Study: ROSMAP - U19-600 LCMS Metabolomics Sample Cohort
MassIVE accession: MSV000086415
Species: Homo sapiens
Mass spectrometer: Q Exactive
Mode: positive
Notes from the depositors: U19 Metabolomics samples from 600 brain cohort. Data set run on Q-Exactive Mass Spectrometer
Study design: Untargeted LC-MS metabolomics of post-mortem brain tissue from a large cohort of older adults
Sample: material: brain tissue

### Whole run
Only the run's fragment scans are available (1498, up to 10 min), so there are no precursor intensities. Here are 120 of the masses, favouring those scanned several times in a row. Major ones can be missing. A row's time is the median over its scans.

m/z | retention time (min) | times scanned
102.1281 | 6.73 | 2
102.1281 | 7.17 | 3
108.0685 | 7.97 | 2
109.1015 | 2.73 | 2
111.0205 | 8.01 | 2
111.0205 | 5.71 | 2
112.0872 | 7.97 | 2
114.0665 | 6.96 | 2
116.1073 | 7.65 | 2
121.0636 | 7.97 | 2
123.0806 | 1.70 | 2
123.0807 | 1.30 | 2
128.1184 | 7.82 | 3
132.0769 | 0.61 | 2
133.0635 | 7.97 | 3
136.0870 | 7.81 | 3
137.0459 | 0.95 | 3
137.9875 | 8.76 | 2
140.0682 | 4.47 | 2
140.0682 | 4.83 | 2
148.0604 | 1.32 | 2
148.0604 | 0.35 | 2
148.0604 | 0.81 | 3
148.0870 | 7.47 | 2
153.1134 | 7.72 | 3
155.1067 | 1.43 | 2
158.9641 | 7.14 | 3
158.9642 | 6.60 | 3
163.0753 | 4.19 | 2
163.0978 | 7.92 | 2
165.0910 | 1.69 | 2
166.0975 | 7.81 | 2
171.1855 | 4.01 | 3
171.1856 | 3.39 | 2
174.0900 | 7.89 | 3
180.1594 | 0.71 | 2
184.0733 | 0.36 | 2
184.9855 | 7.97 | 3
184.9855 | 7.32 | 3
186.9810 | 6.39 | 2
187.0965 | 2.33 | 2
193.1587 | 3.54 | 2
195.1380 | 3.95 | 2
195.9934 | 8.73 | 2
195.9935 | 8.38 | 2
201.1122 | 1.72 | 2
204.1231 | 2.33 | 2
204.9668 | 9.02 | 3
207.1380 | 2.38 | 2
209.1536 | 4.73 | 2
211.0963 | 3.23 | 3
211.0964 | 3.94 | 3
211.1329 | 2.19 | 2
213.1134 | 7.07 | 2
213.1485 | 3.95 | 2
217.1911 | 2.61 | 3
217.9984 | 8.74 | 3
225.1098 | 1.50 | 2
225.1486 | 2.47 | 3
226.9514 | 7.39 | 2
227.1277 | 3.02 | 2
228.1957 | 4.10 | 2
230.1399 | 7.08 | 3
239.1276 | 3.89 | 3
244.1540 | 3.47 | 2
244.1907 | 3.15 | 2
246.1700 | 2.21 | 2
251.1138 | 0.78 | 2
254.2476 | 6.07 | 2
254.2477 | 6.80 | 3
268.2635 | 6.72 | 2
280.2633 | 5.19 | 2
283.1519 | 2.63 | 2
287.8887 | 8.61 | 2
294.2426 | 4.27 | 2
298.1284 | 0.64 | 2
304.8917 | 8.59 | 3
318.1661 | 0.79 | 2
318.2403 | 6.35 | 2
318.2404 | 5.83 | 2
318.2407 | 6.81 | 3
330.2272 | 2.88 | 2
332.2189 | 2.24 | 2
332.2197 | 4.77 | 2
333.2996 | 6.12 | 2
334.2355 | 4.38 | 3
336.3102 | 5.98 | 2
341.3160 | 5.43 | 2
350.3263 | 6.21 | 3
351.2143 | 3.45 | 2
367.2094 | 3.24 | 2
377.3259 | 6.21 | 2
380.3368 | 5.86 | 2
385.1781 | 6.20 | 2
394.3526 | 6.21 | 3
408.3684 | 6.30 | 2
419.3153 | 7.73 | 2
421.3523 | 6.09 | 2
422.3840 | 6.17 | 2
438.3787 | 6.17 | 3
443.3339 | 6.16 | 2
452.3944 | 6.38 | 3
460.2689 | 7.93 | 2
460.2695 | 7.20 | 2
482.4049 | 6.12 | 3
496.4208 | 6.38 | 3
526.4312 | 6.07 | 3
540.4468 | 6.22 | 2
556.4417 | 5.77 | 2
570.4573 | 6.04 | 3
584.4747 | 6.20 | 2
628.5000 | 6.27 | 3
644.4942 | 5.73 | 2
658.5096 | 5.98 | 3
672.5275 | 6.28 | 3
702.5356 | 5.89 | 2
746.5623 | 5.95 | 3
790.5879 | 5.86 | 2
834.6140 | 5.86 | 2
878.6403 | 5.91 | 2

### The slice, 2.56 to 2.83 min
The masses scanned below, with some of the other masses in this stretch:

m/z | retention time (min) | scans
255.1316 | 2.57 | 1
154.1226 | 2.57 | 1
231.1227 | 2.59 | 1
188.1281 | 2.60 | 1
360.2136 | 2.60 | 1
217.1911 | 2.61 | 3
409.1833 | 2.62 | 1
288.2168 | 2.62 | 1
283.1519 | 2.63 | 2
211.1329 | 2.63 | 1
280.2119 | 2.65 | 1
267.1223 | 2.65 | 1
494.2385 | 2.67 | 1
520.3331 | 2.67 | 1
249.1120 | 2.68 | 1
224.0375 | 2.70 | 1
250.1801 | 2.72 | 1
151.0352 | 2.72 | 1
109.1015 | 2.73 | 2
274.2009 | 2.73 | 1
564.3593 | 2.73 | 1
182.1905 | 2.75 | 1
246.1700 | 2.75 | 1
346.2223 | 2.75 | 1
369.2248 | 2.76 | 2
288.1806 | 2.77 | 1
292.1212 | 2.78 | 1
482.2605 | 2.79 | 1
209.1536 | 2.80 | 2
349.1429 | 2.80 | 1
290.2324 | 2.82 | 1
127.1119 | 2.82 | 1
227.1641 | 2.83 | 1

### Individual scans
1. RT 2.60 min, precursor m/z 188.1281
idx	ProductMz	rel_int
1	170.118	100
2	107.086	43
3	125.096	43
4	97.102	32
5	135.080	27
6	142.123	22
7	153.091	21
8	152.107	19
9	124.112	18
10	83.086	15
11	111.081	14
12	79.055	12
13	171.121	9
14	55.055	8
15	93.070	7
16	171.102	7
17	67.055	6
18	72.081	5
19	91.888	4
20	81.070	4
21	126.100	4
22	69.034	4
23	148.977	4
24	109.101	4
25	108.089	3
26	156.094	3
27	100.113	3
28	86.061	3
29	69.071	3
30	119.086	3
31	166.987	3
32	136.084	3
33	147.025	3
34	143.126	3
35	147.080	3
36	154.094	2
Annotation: Tentatively 9-amino-9-oxononanoic acid, NC(=O)CCCCCCCC(=O)O (C9H17NO3, [M+H]+). Likely class: Fatty Acyls.
Annotated peaks:
55.055 C4H7+ (loss of C5H11NO3)
67.055 C5H7+ (loss of C4H11NO3)
72.081 C4H10N+ (loss of C5H8O3)
79.055 C6H7+
81.070 C6H9+ (loss of C3H9NO3)
83.086 C6H11+ (loss of C3H7NO3)
93.070 C7H9+
97.102 C7H13+ (loss of C2H5NO3)
107.086 C8H11+
111.081 C7H11O+ (loss of C2H7NO2)
124.112 C8H14N+ (loss of CH2O2 + H2O)
125.096 C8H13O+ (loss of CH5NO2)
135.080 C9H11O+ (loss of 2 H2O + NH3)
142.123 C8H16NO+ (loss of CH2O2)
152.107 C9H14NO+ (loss of 2 H2O)
153.091 C9H13O2+ (loss of H2O + NH3)
170.118 C9H16NO2+ (loss of H2O)
171.102 C9H15O3+ (loss of NH3)
Possible structures for C9H17NO3 [M+H]+ (probability):
9-amino-9-oxononanoic acid, NC(=O)CCCCCCCC(=O)O 0.52
8-amino-7-oxononanoic acid, CC(N)C(=O)CCCCCC(=O)O 0.07
8-amino-2-methyl-8-oxooctanoic acid, CC(CCCCCC(N)=O)C(=O)O 0.05
other 0.36

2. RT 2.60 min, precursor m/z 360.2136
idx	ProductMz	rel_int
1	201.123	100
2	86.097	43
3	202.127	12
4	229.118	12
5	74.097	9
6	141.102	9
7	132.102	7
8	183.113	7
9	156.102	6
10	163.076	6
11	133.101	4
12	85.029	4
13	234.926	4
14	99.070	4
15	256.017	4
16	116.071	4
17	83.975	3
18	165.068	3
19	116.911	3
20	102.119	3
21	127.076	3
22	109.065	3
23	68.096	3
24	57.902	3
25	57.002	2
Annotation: Ion C16H30N3O6+, likely [M+H]+ of C16H29N3O6; structure open. Likely class: Polypeptides.
Annotated peaks:
74.097 C4H12N+
85.029 C4H5O2+
86.097 C5H12N+
132.102 C6H14NO2+
133.101 C10H13+
141.102 C7H13N2O+
156.102 C8H14NO2+
163.076 C10H11O2+
183.113 C9H15N2O2+ (loss of C7H15NO4)
201.123 C9H17N2O3+ (loss of C7H13NO3)
229.118 C10H17N2O4+ (loss of C6H13NO2)
Possible structures for C16H29N3O6 [M+H]+ (probability):
Asp-Ile-Ile, CCC(C)C(NC(=O)C(NC(=O)C(N)CC(=O)O)C(C)CC)C(=O)O 0.11
Asp-Leu-Ile, CCC(C)C(NC(=O)C(CC(C)C)NC(=O)C(N)CC(=O)O)C(=O)O 0.08
Asp-Leu-Leu, CC(C)CC(NC(=O)C(CC(C)C)NC(=O)C(N)CC(=O)O)C(=O)O 0.07
Asp-Ile-Leu, CCC(C)C(NC(=O)C(N)CC(=O)O)C(=O)NC(CC(C)C)C(=O)O 0.07
other 0.67

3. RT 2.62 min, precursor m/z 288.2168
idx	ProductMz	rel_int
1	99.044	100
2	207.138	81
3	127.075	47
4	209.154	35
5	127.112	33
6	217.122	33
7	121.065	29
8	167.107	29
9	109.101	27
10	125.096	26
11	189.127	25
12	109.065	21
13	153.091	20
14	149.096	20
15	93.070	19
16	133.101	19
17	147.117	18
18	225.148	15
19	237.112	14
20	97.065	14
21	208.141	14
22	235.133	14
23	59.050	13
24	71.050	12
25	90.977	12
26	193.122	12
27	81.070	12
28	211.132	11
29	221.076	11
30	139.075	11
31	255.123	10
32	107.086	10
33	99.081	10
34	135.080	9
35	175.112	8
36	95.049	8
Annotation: Ion C15H30NO4+, likely [M+NH4]+ of C15H26O4; structure open.
Annotated peaks:
59.050 C3H7O+
71.050 C4H7O+
81.070 C6H9+
93.070 C7H9+
95.049 C6H7O+
97.065 C6H9O+ (loss of C9H21NO3)
99.044 C5H7O2+ (loss of C10H23NO2)
99.081 C6H11O+ (loss of C9H19NO3)
107.086 C8H11+
109.065 C7H9O+
109.101 C8H13+ (loss of C7H17NO4)
121.065 C8H9O+
125.096 C8H13O+ (loss of C7H17NO3)
127.075 C7H11O2+ (loss of C8H19NO2)
127.112 C8H15O+ (loss of C7H15NO3)
133.101 C10H13+
135.080 C9H11O+
139.075 C8H11O2+
147.117 C11H15+
149.096 C10H13O+
153.091 C9H13O2+
175.112 C12H15O+
189.127 C13H17O+
193.122 C12H17O2+
207.138 C13H19O2+
209.154 C13H21O2+
211.132 C12H19O3+
225.148 C13H21O3+

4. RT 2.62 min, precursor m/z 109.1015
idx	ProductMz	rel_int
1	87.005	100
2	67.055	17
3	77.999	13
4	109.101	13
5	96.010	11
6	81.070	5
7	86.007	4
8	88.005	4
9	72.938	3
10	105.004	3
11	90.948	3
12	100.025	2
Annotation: Composition C8H13+; not identified further. A better scan would help confirm this. Much of the strong signal is not assigned to this ion.

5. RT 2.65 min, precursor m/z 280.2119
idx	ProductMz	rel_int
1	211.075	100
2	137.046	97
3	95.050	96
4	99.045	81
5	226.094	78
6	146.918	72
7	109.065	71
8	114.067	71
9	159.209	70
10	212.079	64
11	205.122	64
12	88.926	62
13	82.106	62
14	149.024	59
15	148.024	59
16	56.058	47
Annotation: Ion formula probably C13H30NO5+. Another ion of the same compound would help confirm this.

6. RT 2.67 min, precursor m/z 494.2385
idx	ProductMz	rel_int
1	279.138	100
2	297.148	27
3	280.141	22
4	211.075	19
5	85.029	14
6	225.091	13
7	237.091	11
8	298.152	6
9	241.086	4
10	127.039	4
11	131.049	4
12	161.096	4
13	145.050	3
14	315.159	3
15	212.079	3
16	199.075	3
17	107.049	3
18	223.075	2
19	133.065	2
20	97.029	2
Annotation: Ion C25H36NO9+, likely [M+NH4]+ of C25H32O9; structure open.

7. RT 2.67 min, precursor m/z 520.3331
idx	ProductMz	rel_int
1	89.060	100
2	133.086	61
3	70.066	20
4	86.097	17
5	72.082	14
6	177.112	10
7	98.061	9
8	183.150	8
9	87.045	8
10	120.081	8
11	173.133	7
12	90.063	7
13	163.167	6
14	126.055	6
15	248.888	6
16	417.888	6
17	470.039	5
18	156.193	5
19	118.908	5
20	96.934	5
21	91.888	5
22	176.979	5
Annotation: Ion formula probably C22H50NO12+. Likely class: Organooxygen compounds.
Annotated peaks:
87.045 C4H7O2+
89.060 C4H9O2+
133.086 C6H13O3+
173.133 C13H17+
177.112 C8H17O4+

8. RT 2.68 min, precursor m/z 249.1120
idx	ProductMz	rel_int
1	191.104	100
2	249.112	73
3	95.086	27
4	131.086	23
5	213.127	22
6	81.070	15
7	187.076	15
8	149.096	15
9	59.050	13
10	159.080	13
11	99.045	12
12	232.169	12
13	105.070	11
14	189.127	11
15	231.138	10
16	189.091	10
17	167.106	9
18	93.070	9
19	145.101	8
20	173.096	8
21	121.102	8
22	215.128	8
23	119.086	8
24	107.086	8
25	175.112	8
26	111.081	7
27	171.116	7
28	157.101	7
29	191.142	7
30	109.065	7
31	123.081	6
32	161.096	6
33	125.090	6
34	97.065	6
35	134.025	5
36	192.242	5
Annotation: Ion formula probably C14H17O4+.
Annotated peaks:
59.050 C3H7O+ (loss of C11H10O3)
81.070 C6H9+ (loss of C8H8O4)
93.070 C7H9+ (loss of C7H8O4)
95.086 C7H11+ (loss of C7H6O4)
97.065 C6H9O+ (loss of C8H8O3)
99.045 C5H7O2+ (loss of C9H10O2)
105.070 C8H9+ (loss of C6H8O4)
107.086 C8H11+ (loss of C6H6O4)
109.065 C7H9O+ (loss of C7H8O3)
111.081 C7H11O+ (loss of C7H6O3)
119.086 C9H11+ (loss of C5H6O4)
121.102 C9H13+ (loss of C5H4O4)
123.081 C8H11O+ (loss of C6H6O3)
131.086 C10H11+ (loss of C4H6O4)
145.101 C11H13+ (loss of C3H4O4)
149.096 C10H13O+ (loss of C4H4O3)
157.101 C12H13+ (loss of C2H4O4)
159.080 C11H11O+ (loss of C3H6O3)
161.096 C11H13O+ (loss of C3H4O3)
167.106 C10H15O2+ (loss of C4H2O2)
171.116 C13H15+ (loss of CH2O4)
173.096 C12H13O+ (loss of C2H4O3)
175.112 C12H15O+ (loss of C2H2O3)
187.076 C12H11O2+ (loss of C2H6O2)
189.091 C12H13O2+ (loss of C2H4O2)
249.112 C14H17O4+ precursor
Possible structures for C14H16O4 [M+H]+ (probability):
CC1=C2CC34CCOC3C(=O)C(C)(O4)C2CC1=O 0.06
Creolophin D, C=C1C(O)C2OC23CC2C4OC4(C)C(=O)C2C13C 0.05
other 0.89

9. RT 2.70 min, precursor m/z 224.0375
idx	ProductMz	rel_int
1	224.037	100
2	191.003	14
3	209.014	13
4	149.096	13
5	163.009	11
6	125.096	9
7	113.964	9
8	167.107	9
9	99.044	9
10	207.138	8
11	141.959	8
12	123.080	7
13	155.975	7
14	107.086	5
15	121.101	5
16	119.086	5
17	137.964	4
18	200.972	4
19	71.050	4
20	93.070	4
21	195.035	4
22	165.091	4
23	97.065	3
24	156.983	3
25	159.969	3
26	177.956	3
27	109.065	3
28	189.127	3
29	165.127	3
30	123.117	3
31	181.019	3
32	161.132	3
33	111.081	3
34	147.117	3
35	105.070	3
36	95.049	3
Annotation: Composition C10H10NO3S+; not identified further. A better scan would help confirm this.

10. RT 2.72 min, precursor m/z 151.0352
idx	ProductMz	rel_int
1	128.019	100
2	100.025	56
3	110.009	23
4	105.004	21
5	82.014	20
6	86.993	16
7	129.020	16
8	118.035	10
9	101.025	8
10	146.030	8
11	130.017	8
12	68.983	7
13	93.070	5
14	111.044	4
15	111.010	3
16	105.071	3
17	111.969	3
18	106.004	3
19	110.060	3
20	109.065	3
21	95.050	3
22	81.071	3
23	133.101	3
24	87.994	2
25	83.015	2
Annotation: Probably not a sample metabolite as such: magnesium adduct ion, MgC5H7N2O2+.

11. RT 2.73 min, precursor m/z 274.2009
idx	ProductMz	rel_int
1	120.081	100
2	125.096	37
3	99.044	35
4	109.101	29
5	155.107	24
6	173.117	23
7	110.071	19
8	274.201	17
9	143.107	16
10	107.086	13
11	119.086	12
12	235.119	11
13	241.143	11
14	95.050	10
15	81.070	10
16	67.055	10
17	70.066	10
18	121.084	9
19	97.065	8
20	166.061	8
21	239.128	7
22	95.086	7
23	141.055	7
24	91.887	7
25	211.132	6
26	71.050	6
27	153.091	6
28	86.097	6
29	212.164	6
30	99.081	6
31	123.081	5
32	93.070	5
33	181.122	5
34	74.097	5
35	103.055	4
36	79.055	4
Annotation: Ion formula probably C14H28NO4+.
Annotated peaks:
67.055 C5H7+
71.050 C4H7O+
79.055 C6H7+
81.070 C6H9+ (loss of C8H19NO4)
93.070 C7H9+
95.050 C6H7O+
95.086 C7H11+ (loss of C7H17NO4)
97.065 C6H9O+ (loss of C8H19NO3)
99.044 C5H7O2+ (loss of C9H21NO2)
99.081 C6H11O+ (loss of C8H17NO3)
103.055 C8H7+
107.086 C8H11+
109.101 C8H13+ (loss of C6H15NO4)
119.086 C9H11+
123.081 C8H11O+
125.096 C8H13O+ (loss of C6H15NO3)
141.055 C7H9O3+
143.107 C8H15O2+ (loss of C6H13NO2)
155.107 C9H15O2+ (loss of C5H13NO2)
173.117 C9H17O3+ (loss of C5H11NO)
181.122 C11H17O2+
212.164 C12H22NO2+ (loss of C2H6O2)
274.201 C14H28NO4+ precursor

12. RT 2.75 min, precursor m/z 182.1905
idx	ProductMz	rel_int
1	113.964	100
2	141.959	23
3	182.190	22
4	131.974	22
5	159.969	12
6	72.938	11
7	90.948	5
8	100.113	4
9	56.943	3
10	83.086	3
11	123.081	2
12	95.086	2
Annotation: Composition C12H24N+; not identified further. Much of the strong signal is not assigned to this ion.

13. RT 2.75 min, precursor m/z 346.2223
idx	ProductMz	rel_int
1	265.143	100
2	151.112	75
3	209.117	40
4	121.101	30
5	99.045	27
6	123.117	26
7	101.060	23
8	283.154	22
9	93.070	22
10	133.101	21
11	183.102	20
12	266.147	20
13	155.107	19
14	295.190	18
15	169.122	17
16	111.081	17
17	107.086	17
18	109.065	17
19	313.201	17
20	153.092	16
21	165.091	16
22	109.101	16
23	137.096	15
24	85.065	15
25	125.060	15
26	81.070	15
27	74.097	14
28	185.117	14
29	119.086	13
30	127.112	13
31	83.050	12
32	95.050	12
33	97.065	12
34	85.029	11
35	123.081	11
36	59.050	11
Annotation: Ion C17H32NO6+, likely [M+NH4]+ of C17H28O6; structure open.
Annotated peaks:
59.050 C3H7O+
81.070 C6H9+
83.050 C5H7O+
85.029 C4H5O2+
85.065 C5H9O+
93.070 C7H9+
95.050 C6H7O+
97.065 C6H9O+
99.045 C5H7O2+
101.060 C5H9O2+
107.086 C8H11+
109.065 C7H9O+
109.101 C8H13+
111.081 C7H11O+
119.086 C9H11+
121.101 C9H13+
123.081 C8H11O+
123.117 C9H15+
125.060 C7H9O2+
127.112 C8H15O+
133.101 C10H13+
137.096 C9H13O+
151.112 C10H15O+ (loss of C7H17NO5)
153.092 C9H13O2+ (loss of C8H19NO4)
155.107 C9H15O2+ (loss of C8H17NO4)
165.091 C10H13O2+
169.122 C10H17O2+ (loss of C7H15NO4)
183.102 C10H15O3+ (loss of C7H17NO3)
185.117 C10H17O3+ (loss of C7H15NO3)
265.143 C15H21O4+

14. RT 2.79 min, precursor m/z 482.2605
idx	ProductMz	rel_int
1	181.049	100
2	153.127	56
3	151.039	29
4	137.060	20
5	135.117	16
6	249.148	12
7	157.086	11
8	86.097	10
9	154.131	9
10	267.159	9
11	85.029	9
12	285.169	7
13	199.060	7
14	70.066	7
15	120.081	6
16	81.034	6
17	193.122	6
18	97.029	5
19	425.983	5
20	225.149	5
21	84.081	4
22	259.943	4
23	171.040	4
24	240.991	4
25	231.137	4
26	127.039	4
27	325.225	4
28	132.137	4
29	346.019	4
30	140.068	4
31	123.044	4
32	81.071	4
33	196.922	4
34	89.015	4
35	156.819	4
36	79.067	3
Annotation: Ion formula probably C21H40NO11+. A better scan would help confirm this.
Annotated peaks:
81.034 C5H5O+
85.029 C4H5O2+
97.029 C5H5O2+
127.039 C6H7O3+
135.117 C10H15+
137.060 C8H9O2+
151.039 C8H7O3+
153.127 C10H17O+
157.086 C8H13O3+
181.049 C9H9O4+
193.122 C12H17O2+
199.060 C9H11O5+
225.149 C13H21O3+
249.148 C15H21O3+

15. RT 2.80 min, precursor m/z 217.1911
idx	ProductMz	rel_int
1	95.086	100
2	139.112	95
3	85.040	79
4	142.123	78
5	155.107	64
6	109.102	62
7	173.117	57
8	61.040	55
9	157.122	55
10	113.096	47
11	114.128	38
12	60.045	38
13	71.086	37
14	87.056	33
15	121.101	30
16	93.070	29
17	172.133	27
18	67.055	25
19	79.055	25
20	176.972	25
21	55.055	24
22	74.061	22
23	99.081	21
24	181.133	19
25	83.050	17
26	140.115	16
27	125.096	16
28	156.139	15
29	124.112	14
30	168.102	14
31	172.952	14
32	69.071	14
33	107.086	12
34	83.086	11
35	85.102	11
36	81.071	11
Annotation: Ion formula probably C11H25N2O2+. Another ion of the same compound would help confirm this.
Annotated peaks:
55.055 C4H7+ (loss of C7H18N2O2)
60.045 C2H6NO+ (loss of C9H19NO)
67.055 C5H7+
69.071 C5H9+ (loss of C6H16N2O2)
71.086 C5H11+ (loss of C6H14N2O2)
74.061 C3H8NO+ (loss of C8H17NO)
79.055 C6H7+
81.071 C6H9+
83.050 C5H7O+
83.086 C6H11+ (loss of C5H14N2O2)
85.040 C3H5N2O+
85.102 C6H13+ (loss of C5H12N2O2)
87.056 C3H7N2O+ (loss of C8H18O)
93.070 C7H9+
95.086 C7H11+
99.081 C6H11O+ (loss of C5H14N2O)
107.086 C8H11+
109.102 C8H13+
113.096 C7H13O+ (loss of C4H12N2O)
114.128 C7H16N+ (loss of C4H9NO2)
121.101 C9H13+
124.112 C8H14N+
125.096 C8H13O+
139.112 C9H15O+
142.123 C8H16NO+ (loss of C3H9NO)
156.139 C9H18NO+ (loss of C2H7NO)
157.122 C9H17O2+ (loss of C2H8N2)
172.133 C9H18NO2+ (loss of C2H7N)

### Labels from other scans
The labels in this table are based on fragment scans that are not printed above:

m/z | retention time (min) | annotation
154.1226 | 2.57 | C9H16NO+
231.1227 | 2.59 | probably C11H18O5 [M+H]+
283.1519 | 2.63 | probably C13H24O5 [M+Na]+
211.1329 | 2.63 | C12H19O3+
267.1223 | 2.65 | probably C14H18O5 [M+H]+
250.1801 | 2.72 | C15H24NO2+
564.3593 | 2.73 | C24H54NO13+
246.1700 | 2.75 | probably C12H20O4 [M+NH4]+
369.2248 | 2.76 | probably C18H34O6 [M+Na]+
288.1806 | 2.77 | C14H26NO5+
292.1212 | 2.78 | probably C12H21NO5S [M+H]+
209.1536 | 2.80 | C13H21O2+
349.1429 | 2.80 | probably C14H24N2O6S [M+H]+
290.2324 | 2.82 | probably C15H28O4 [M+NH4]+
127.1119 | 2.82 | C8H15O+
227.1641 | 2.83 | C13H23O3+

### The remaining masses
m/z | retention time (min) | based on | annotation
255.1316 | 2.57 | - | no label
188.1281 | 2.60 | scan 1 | tentatively 9-amino-9-oxononanoic acid, C9H17NO3 [M+H]+
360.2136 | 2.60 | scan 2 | probably C16H29N3O6 [M+H]+
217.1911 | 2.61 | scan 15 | tentatively C11H25N2O2+
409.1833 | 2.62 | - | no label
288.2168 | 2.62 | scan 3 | probably C15H26O4 [M+NH4]+
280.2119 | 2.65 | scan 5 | tentatively C13H30NO5+
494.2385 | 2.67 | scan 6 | probably C25H32O9 [M+NH4]+
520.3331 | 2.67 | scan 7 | tentatively C22H50NO12+
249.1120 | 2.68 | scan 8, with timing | probably [M+H-H2O]+ of the molecule that gives 267.1223 (C14H18O5)
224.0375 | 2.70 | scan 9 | probably C10H10NO3S+
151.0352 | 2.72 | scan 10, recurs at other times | probably a magnesium adduct ion (perhaps background, or a peak's tail)
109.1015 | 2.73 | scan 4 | probably C8H13+ (the spectrum may be mixed)
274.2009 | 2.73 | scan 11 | tentatively C14H28NO4+
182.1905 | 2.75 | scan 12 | probably C12H24N+ (the spectrum may be mixed)
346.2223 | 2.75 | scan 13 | probably C17H28O6 [M+NH4]+
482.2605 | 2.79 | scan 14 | tentatively C21H40NO11+

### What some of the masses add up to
- At 2.65 min, 2 masses probably come from one molecule, C14H18O5: 267.1223 [M+H]+ and 249.1120 [M+H-H2O]+.